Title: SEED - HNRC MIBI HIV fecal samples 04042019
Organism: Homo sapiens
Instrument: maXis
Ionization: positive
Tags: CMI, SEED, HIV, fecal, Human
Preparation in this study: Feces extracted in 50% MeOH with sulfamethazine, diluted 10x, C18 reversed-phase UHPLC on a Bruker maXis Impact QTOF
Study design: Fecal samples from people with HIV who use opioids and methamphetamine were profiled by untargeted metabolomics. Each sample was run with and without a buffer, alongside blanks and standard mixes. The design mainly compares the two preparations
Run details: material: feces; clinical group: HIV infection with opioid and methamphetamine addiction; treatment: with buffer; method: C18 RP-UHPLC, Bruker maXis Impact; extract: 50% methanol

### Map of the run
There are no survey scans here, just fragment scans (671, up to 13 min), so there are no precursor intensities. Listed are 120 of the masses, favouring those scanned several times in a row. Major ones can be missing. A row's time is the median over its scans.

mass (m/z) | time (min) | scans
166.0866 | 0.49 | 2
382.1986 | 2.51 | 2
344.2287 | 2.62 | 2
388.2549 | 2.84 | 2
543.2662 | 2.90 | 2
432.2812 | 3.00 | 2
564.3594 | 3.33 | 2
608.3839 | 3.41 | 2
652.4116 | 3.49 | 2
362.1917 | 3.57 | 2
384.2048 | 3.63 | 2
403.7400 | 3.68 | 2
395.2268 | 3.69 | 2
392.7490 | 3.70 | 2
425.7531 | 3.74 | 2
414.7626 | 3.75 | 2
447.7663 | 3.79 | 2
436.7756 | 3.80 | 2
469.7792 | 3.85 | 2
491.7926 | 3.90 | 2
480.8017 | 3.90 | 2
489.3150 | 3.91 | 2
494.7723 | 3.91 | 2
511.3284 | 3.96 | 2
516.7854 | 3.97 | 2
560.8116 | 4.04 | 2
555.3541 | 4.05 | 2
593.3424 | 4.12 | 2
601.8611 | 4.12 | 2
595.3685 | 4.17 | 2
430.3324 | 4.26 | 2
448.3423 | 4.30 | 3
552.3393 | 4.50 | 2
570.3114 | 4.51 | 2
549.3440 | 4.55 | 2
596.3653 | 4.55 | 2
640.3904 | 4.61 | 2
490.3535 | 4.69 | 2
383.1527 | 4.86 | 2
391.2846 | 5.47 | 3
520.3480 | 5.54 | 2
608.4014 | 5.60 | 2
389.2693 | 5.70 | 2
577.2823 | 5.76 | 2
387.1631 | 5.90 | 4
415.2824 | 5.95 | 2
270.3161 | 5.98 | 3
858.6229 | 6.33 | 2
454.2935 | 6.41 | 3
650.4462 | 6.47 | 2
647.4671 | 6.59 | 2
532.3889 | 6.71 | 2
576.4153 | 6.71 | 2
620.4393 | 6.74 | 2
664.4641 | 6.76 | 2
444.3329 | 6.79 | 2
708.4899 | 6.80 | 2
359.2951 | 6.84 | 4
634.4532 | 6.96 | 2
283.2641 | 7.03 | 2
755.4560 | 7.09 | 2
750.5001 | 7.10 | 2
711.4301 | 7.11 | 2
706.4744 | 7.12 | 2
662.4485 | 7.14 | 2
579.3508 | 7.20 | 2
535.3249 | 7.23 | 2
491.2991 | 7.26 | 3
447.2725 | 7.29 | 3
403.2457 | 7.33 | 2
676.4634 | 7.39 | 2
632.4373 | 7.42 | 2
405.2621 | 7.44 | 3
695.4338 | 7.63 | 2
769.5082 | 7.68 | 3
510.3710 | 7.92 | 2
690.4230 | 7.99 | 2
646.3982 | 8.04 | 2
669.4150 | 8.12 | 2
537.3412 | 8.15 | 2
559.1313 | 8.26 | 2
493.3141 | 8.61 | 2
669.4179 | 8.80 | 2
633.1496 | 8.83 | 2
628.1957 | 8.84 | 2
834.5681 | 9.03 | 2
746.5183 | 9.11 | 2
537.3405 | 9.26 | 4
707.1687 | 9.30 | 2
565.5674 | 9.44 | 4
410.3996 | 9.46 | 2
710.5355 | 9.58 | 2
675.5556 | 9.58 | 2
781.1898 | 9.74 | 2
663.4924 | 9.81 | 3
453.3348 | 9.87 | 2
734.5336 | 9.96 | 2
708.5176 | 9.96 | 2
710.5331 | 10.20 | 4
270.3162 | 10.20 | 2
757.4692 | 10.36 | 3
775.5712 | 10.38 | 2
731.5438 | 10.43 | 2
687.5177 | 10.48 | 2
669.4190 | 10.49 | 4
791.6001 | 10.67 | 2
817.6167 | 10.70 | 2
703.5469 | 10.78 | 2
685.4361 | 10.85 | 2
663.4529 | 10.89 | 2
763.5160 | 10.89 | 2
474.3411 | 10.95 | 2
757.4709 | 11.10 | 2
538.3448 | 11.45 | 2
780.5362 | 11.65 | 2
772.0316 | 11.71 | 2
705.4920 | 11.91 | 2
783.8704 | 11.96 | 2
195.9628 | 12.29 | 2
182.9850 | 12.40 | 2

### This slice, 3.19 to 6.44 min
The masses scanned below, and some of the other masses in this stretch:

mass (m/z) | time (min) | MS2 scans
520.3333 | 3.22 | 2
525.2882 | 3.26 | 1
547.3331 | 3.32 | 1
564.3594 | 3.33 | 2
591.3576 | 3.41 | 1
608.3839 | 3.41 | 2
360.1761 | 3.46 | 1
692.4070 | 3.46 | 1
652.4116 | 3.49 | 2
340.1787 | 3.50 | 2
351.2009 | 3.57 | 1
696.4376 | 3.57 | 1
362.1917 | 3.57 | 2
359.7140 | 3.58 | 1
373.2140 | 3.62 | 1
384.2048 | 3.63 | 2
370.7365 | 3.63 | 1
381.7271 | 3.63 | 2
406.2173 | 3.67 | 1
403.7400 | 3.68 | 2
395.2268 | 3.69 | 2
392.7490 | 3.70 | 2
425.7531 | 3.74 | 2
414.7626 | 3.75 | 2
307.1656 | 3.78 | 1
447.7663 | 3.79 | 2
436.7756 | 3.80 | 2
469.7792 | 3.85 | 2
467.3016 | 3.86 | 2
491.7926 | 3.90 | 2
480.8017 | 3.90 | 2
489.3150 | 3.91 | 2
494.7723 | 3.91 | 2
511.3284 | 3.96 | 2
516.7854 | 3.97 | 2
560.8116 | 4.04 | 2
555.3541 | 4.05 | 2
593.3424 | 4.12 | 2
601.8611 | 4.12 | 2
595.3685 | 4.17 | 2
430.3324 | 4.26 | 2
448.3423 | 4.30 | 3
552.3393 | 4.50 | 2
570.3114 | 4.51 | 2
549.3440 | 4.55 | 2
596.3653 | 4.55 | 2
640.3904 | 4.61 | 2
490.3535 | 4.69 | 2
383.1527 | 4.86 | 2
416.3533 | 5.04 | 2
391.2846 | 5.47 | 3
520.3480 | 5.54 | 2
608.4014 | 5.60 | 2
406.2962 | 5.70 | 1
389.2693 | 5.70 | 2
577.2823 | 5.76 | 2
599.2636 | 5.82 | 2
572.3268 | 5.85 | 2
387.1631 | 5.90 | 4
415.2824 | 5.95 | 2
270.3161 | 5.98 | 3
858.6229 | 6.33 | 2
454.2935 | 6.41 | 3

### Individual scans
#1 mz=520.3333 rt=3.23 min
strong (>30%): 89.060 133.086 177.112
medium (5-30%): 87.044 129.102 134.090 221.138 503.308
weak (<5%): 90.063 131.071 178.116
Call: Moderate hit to undecaethylene glycol, OCCOCCOCCOCCOCCOCCOCCOCCOCCOCCOCCO; C22H46O12 as [M+NH4]+. The formula is firmer than the structure. Class: Organooxygen compounds.
Annotated peaks:
m/z 503.308 C22H47O12+
m/z 221.138 C10H21O5+
m/z 177.112 C8H17O4+
m/z 133.086 C6H13O3+
m/z 131.071 C6H11O3+
m/z 89.060 C4H9O2+
m/z 87.044 C4H7O2+

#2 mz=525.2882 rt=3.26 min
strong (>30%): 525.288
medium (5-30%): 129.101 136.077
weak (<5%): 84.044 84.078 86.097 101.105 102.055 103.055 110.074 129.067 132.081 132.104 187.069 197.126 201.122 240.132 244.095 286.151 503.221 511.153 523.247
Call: Appears at about the same time as scan 1, and together they fit one molecule, C22H46O12, as [M+NH4]+ there and [M+Na]+ here. From this scan alone: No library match. No formula scored well. By mass alone: 132.081 C9H10N+, 102.055 C4H8NO2+, 86.097 C5H12N+, 84.044 C4H6NO+.

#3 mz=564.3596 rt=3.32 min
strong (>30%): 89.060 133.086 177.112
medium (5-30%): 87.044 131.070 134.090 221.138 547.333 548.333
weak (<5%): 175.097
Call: Level 2: dodecaethylene glycol | C24H50O13 | [M+NH4]+ | C(O)COCCOCCOCCOCCOCCOCCOCCOCCOCCOCCOCCO No standard was run, so an isomer is possible.
Annotated peaks:
m/z 547.333 C24H51O13+
m/z 221.138 C10H21O5+ (*CCOCCOCCOCCOCCO)
m/z 177.112 C8H17O4+ (*CCOCCOCCOCCO)
m/z 175.097 C8H15O4+
m/z 133.086 C6H13O3+ (*CCOCCOCCO)
m/z 131.070 C6H11O3+
m/z 89.060 C4H9O2+ (*CCOCCO)
m/z 87.044 C4H7O2+

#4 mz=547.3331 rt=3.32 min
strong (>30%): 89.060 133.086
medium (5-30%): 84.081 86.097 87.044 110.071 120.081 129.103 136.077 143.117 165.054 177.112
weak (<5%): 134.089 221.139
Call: Comes out with scan 3, and the two masses fit one molecule, C24H50O13, as [M+NH4]+ there and [M+H]+ here. From this scan alone: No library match. No formula scored well. By mass alone: 133.086 C6H13O3+, 129.103 C6H13N2O+, 120.081 C8H10N+, 110.071 C5H8N3+, 89.060 C4H9O2+, 87.044 C4H7O2+, 84.081 C5H10N+.

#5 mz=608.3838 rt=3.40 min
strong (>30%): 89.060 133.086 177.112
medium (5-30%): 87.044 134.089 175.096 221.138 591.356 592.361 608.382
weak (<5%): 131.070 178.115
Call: C26H54O14, seen as [M+NH4]+. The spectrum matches HO-PEG13-OH, OCCOCCOCCOCCOCCOCCOCCOCCOCCOCCOCCOCCOCCO (MSI level 2).
Annotated peaks:
m/z 608.382 C26H58NO14+ (precursor)
m/z 221.138 C10H21O5+ (*CCOCCOCCOCCOCCO)
m/z 177.112 C8H17O4+ (*CCOCCOCCOCCO)
m/z 133.086 C6H13O3+ (*CCOCCOCCO)
m/z 89.060 C4H9O2+ (*CCOCCO)
m/z 87.044 C4H7O2+

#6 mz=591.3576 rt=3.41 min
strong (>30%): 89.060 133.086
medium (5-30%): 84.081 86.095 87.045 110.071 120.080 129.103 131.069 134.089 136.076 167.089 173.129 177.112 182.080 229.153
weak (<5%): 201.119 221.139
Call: Comes out with scan 5, and the two masses fit one molecule, C26H54O14, as [M+NH4]+ there and [M+H]+ here. From this scan alone: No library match. No formula scored well. By mass alone: 173.129 C8H17N2O2+, 136.076 C8H10NO+, 110.071 C5H8N3+, 89.060 C4H9O2+, 87.045 C4H7O2+, 84.081 C5H10N+.

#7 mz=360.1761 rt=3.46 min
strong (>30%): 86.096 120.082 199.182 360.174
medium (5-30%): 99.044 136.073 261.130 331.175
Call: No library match. No formula scored well. By mass alone: 99.044 C5H7O2+, 86.096 C5H12N+.

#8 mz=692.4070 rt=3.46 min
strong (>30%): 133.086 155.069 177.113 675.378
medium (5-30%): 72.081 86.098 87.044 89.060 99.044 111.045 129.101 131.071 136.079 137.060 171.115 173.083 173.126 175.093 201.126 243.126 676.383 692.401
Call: Likely formula C30H58O16 ([M+NH4]+, ion C30H62NO16+). Confidence 0.87.
Structure candidates for C30H58O16 [M+NH4]+, most likely first:
OCCOCCOCCOCCOCCOCCOC1COC2C(OCCOCCOCCOCCOCCOCCO)COC12 (in silico) 0.08
O=C(O)CCCCC(=O)OCCOCCOCCOCCOCCOCCOCCOCCOCCOCCOCCOCCO 0.04
O=C(CCCCC(=O)OCCOCCOCCOCCOCCOCCO)OCCOCCOCCOCCOCCOCCO (in silico) 0.03
other 0.85
Annotated peaks:
m/z 692.401 C30H62NO16+ (precursor)
m/z 675.378 C30H59O16+
m/z 243.126 C15H17NO2+•
m/z 177.113 C8H17O4+
m/z 137.060 C8H9O2+
m/z 133.086 C6H13O3+
m/z 131.071 C6H11O3+
m/z 111.045 C6H7O2+
m/z 99.044 C5H7O2+
m/z 89.060 C4H9O2+
m/z 87.044 C4H7O2+

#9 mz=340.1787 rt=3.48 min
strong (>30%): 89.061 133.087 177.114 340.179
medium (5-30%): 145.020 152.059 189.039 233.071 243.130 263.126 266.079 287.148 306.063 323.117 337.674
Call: Best ion formula, uncertain: C14H30NO6S+. This scan alone may not settle the call.

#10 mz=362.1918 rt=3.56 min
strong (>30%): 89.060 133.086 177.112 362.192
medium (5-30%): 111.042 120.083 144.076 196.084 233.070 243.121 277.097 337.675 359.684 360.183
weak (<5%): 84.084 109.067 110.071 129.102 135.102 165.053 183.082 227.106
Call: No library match. No formula scored well. By mass alone: 135.102 C6H15O3+, 133.086 C6H13O3+, 89.060 C4H9O2+.

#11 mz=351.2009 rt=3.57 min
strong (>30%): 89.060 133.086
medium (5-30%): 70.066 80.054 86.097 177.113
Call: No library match. Ranked ion formulas (unconfirmed): C16H31O8+, score 0.15. By mass alone: 89.060 C4H9O2+, 86.097 C5H12N+.

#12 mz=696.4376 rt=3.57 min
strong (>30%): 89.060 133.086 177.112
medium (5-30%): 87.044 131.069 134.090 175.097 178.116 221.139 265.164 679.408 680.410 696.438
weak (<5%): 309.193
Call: Likely HO-PEG15-OH, OCCOCCOCCOCCOCCOCCOCCOCCOCCOCCOCCOCCOCCOCCOCCO (C30H62O16, [M+NH4]+). Confidence 0.75.
Structure candidates for C30H62O16 [M+NH4]+, most likely first:
HO-PEG15-OH, OCCOCCOCCOCCOCCOCCOCCOCCOCCOCCOCCOCCOCCOCCOCCO 0.75
other 0.25
Annotated peaks:
m/z 696.438 C30H66NO16+ (precursor)
m/z 265.164 C12H25O6+ (*CCOCCOCCOCCOCCOCCO)
m/z 221.139 C10H21O5+ (*CCOCCOCCOCCOCCO)
m/z 177.112 C8H17O4+ (*CCOCCOCCOCCO)
m/z 175.097 C8H15O4+
m/z 133.086 C6H13O3+ (*CCOCCOCCO)
m/z 131.069 C6H11O3+
m/z 89.060 C4H9O2+ (*CCOCCO)
m/z 87.044 C4H7O2+

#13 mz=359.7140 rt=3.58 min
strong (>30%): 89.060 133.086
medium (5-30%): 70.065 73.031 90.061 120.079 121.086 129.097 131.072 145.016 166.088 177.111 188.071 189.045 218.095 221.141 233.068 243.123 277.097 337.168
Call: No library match. No formula scored well. By mass alone: 133.086 C6H13O3+, 121.086 C5H13O3+, 89.060 C4H9O2+, 70.065 C4H8N+.

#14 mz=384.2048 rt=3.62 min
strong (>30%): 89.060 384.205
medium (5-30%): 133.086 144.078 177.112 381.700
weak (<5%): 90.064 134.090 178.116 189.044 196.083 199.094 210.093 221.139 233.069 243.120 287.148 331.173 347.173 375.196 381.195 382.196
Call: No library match. No formula scored well. By mass alone: 133.086 C6H13O3+, 89.060 C4H9O2+.

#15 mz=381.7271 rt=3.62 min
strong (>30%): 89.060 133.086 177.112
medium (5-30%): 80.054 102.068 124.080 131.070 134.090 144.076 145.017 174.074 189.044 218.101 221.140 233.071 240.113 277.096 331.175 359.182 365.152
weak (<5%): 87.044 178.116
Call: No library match. No formula scored well. By mass alone: 133.086 C6H13O3+, 131.070 C6H11O3+, 89.060 C4H9O2+.

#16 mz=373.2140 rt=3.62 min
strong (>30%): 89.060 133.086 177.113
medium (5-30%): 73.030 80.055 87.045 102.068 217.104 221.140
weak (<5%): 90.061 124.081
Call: Likely magnesium adduct ion: MgC17H35NO4S+. Confidence 0.54.

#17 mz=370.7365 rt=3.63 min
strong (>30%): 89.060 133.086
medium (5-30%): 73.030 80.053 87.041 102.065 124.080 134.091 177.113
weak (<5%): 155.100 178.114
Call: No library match. No formula scored well. By mass alone: 133.086 C6H13O3+, 89.060 C4H9O2+.

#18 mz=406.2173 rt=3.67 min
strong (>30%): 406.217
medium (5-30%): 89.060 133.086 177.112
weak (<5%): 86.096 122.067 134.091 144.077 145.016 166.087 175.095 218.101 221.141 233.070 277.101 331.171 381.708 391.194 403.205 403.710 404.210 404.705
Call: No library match. No formula scored well. By mass alone: 144.077 C5H10N3O2+, 133.086 C6H13O3+, 89.060 C4H9O2+, 86.096 C5H12N+.

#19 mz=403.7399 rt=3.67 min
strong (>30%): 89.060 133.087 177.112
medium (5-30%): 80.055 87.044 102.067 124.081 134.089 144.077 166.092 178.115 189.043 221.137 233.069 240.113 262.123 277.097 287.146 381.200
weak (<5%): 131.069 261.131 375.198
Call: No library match. No formula scored well. By mass alone: 144.077 C5H10N3O2+, 133.087 C6H13O3+, 89.060 C4H9O2+, 87.044 C4H7O2+.

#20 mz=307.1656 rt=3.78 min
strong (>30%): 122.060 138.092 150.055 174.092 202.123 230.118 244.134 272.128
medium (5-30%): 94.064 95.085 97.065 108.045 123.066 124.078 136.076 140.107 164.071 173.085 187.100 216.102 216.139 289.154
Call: Likely formula C16H22N2O4 ([M+H]+, ion C16H23N2O4+). Confidence 0.90.
Annotated peaks:
m/z 289.154 C16H21N2O3+
m/z 272.128 C16H18NO3+
m/z 244.134 C15H18NO2+
m/z 230.118 C14H16NO2+
m/z 216.139 C14H18NO+
m/z 216.102 C13H14NO2+
m/z 202.123 C13H16NO+
m/z 187.100 C12H13NO+•
m/z 174.092 C11H12NO+
m/z 164.071 C9H10NO2+
m/z 150.055 C8H8NO2+
m/z 140.107 C8H14NO+
m/z 138.092 C8H12NO+
m/z 136.076 C8H10NO+
m/z 122.060 C7H8NO+
m/z 108.045 C6H6NO+
m/z 97.065 C6H9O+
m/z 95.085 C7H11+
m/z 94.064 C6H8N+

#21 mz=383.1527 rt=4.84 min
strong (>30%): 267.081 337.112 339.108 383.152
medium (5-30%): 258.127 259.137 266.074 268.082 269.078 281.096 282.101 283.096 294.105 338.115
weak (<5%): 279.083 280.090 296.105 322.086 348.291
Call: Likely formula C22H23ClN2O2 ([M+H]+, ion C22H24ClN2O2+). Confidence 0.99.
Annotated peaks:
m/z 383.152 C22H24ClN2O2+ (precursor)
m/z 337.112 C20H18ClN2O+
m/z 294.105 C19H17ClN+
m/z 281.096 C18H16ClN+•
m/z 267.081 C17H14ClN+•
m/z 266.074 C17H13ClN+
m/z 259.137 C19H17N+•
m/z 258.127 C19H16N+

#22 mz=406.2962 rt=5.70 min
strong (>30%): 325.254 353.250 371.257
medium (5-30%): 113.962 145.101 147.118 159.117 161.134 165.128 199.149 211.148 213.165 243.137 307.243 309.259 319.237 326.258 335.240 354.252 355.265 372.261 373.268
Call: Likely formula C24H36O4 ([M+NH4]+, ion C24H40NO4+). Confidence 0.95. Class: Steroids and steroid derivatives.
Structure candidates for C24H36O4 [M+NH4]+, most likely first:
3,12-Diketocholanic acid, CC(CCC(=O)O)C1CCC2C3CCC4CC(=O)CCC4(C)C3CC(=O)C12C 0.45
3,7-Diketocholanic acid, CC(CCC(=O)O)C1CCC2C3C(=O)CC4CC(=O)CCC4(C)C3CCC12C 0.07
other 0.48
Annotated peaks:
m/z 325.254 C23H33O+
m/z 309.259 C23H33+
m/z 307.243 C23H31+
m/z 213.165 C16H21+
m/z 211.148 C16H19+
m/z 199.149 C15H19+
m/z 165.128 C11H17O+
m/z 159.117 C12H15+
m/z 147.118 C11H15+
m/z 145.101 C11H13+

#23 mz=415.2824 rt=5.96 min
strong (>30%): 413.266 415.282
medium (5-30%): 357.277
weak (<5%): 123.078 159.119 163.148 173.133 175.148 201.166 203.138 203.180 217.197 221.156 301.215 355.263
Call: Composition C24H40NaO4+; not identified further.

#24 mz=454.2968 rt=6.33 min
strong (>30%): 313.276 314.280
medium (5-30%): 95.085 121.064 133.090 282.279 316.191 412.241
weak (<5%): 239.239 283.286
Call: Composition C22H42N2NaO6+; not identified further. The selected precursor is its M+1 isotope peak.

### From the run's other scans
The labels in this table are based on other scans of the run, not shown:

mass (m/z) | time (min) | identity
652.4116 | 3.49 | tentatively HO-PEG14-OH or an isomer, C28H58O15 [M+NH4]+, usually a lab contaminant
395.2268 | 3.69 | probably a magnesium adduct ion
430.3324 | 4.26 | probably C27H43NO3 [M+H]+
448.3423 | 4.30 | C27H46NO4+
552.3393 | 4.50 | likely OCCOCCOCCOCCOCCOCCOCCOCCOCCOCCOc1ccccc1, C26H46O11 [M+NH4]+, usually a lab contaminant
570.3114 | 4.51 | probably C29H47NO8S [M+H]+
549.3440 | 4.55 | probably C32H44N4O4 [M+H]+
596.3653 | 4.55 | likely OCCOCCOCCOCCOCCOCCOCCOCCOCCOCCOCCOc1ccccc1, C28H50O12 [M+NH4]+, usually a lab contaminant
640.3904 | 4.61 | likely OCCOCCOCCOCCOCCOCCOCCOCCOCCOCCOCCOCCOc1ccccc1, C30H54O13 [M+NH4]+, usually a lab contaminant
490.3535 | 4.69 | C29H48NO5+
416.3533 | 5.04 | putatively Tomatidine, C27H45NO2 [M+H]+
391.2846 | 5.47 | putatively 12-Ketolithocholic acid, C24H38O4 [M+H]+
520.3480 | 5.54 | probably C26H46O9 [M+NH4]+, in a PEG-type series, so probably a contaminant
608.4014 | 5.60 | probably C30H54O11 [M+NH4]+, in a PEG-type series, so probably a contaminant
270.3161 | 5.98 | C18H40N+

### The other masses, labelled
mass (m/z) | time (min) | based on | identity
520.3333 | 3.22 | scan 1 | tentatively undecaethylene glycol or an isomer, C22H46O12 [M+NH4]+, usually a lab contaminant
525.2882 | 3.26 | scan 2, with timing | probably [M+Na]+ of the molecule that gives 520.3333 (tentatively undecaethylene glycol or an isomer), usually a lab contaminant
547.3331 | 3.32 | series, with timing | probably [M+H]+ of the molecule that gives 564.3594 (putatively dodecaethylene glycol), usually a lab contaminant
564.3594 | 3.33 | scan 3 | putatively dodecaethylene glycol, C24H50O13 [M+NH4]+, usually a lab contaminant
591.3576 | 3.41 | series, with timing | probably [M+H]+ of the molecule that gives 608.3839 (putatively HO-PEG13-OH), usually a lab contaminant
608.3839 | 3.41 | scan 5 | putatively HO-PEG13-OH, C26H54O14 [M+NH4]+, usually a lab contaminant
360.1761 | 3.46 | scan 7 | unknown
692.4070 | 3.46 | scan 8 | probably C30H58O16 [M+NH4]+
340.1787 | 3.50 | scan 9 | tentatively C14H30NO6S+
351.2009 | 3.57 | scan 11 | unknown
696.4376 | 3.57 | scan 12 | likely HO-PEG15-OH, C30H62O16 [M+NH4]+, usually a lab contaminant
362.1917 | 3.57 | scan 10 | unknown
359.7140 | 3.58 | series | probably a PEG-type polymer or detergent, one of a series 44.026 Da apart in neutral mass
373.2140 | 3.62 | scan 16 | probably a magnesium adduct ion
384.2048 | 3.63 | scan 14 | unknown
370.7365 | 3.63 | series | probably a PEG-type polymer or detergent, one of a series 44.026 Da apart in neutral mass
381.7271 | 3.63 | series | probably a PEG-type polymer or detergent, one of a series 44.026 Da apart in neutral mass
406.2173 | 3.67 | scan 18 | unknown
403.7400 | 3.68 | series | probably a PEG-type polymer or detergent, one of a series 44.026 Da apart in neutral mass
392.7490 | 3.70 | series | probably a PEG-type polymer or detergent, one of a series 44.026 Da apart in neutral mass
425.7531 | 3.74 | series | probably a PEG-type polymer or detergent, one of a series 44.026 Da apart in neutral mass
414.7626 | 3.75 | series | probably a PEG-type polymer or detergent, one of a series 44.026 Da apart in neutral mass
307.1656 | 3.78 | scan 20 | probably C16H22N2O4 [M+H]+
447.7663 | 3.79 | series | probably a PEG-type polymer or detergent, one of a series 44.026 Da apart in neutral mass
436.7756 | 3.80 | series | probably a PEG-type polymer or detergent, one of a series 44.026 Da apart in neutral mass
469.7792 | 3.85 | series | probably a PEG-type polymer or detergent, one of a series 44.026 Da apart in neutral mass
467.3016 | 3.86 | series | probably a PEG-type polymer or detergent, one of a series 44.026 Da apart in neutral mass
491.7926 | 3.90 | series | probably a PEG-type polymer or detergent, one of a series 44.026 Da apart in neutral mass
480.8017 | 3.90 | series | probably a PEG-type polymer or detergent, one of a series 44.026 Da apart in neutral mass
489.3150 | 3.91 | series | probably a PEG-type polymer or detergent, one of a series 44.026 Da apart in neutral mass
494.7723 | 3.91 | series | probably a PEG-type polymer or detergent, one of a series 44.026 Da apart in neutral mass
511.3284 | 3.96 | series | probably a PEG-type polymer or detergent, one of a series 44.026 Da apart in neutral mass
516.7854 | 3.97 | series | probably a PEG-type polymer or detergent, one of a series 44.026 Da apart in neutral mass
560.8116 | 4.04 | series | probably a PEG-type polymer or detergent, one of a series 44.026 Da apart in neutral mass
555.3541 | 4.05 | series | probably a PEG-type polymer or detergent, one of a series 44.026 Da apart in neutral mass
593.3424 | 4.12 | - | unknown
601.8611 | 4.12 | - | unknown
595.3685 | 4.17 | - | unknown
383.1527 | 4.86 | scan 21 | probably C22H23ClN2O2 [M+H]+
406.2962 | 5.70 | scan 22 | probably C24H36O4 [M+NH4]+
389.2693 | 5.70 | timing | probably [M+H]+ of the molecule that gives 406.2962 (C24H36O4)
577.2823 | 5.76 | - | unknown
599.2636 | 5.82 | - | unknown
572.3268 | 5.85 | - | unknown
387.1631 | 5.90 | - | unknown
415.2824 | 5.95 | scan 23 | probably C24H40NaO4+
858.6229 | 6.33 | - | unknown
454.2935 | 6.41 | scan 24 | perhaps an isotope peak of C22H42N2NaO6+

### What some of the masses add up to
- At 3.22 min, 2 masses probably come from one molecule, tentatively undecaethylene glycol or an isomer (C22H46O12), usually a lab contaminant: 520.3333 [M+NH4]+ and 525.2882 [M+Na]+.
- At 3.33 min, 2 masses probably come from one molecule, putatively dodecaethylene glycol (C24H50O13), usually a lab contaminant: 564.3594 [M+NH4]+ and 547.3331 [M+H]+.
- At 3.41 min, 2 masses probably come from one molecule, putatively HO-PEG13-OH (C26H54O14), usually a lab contaminant: 608.3839 [M+NH4]+ and 591.3576 [M+H]+.
- At 5.70 min, 2 masses probably come from one molecule, C24H36O4: 406.2962 [M+NH4]+ and 389.2693 [M+H]+.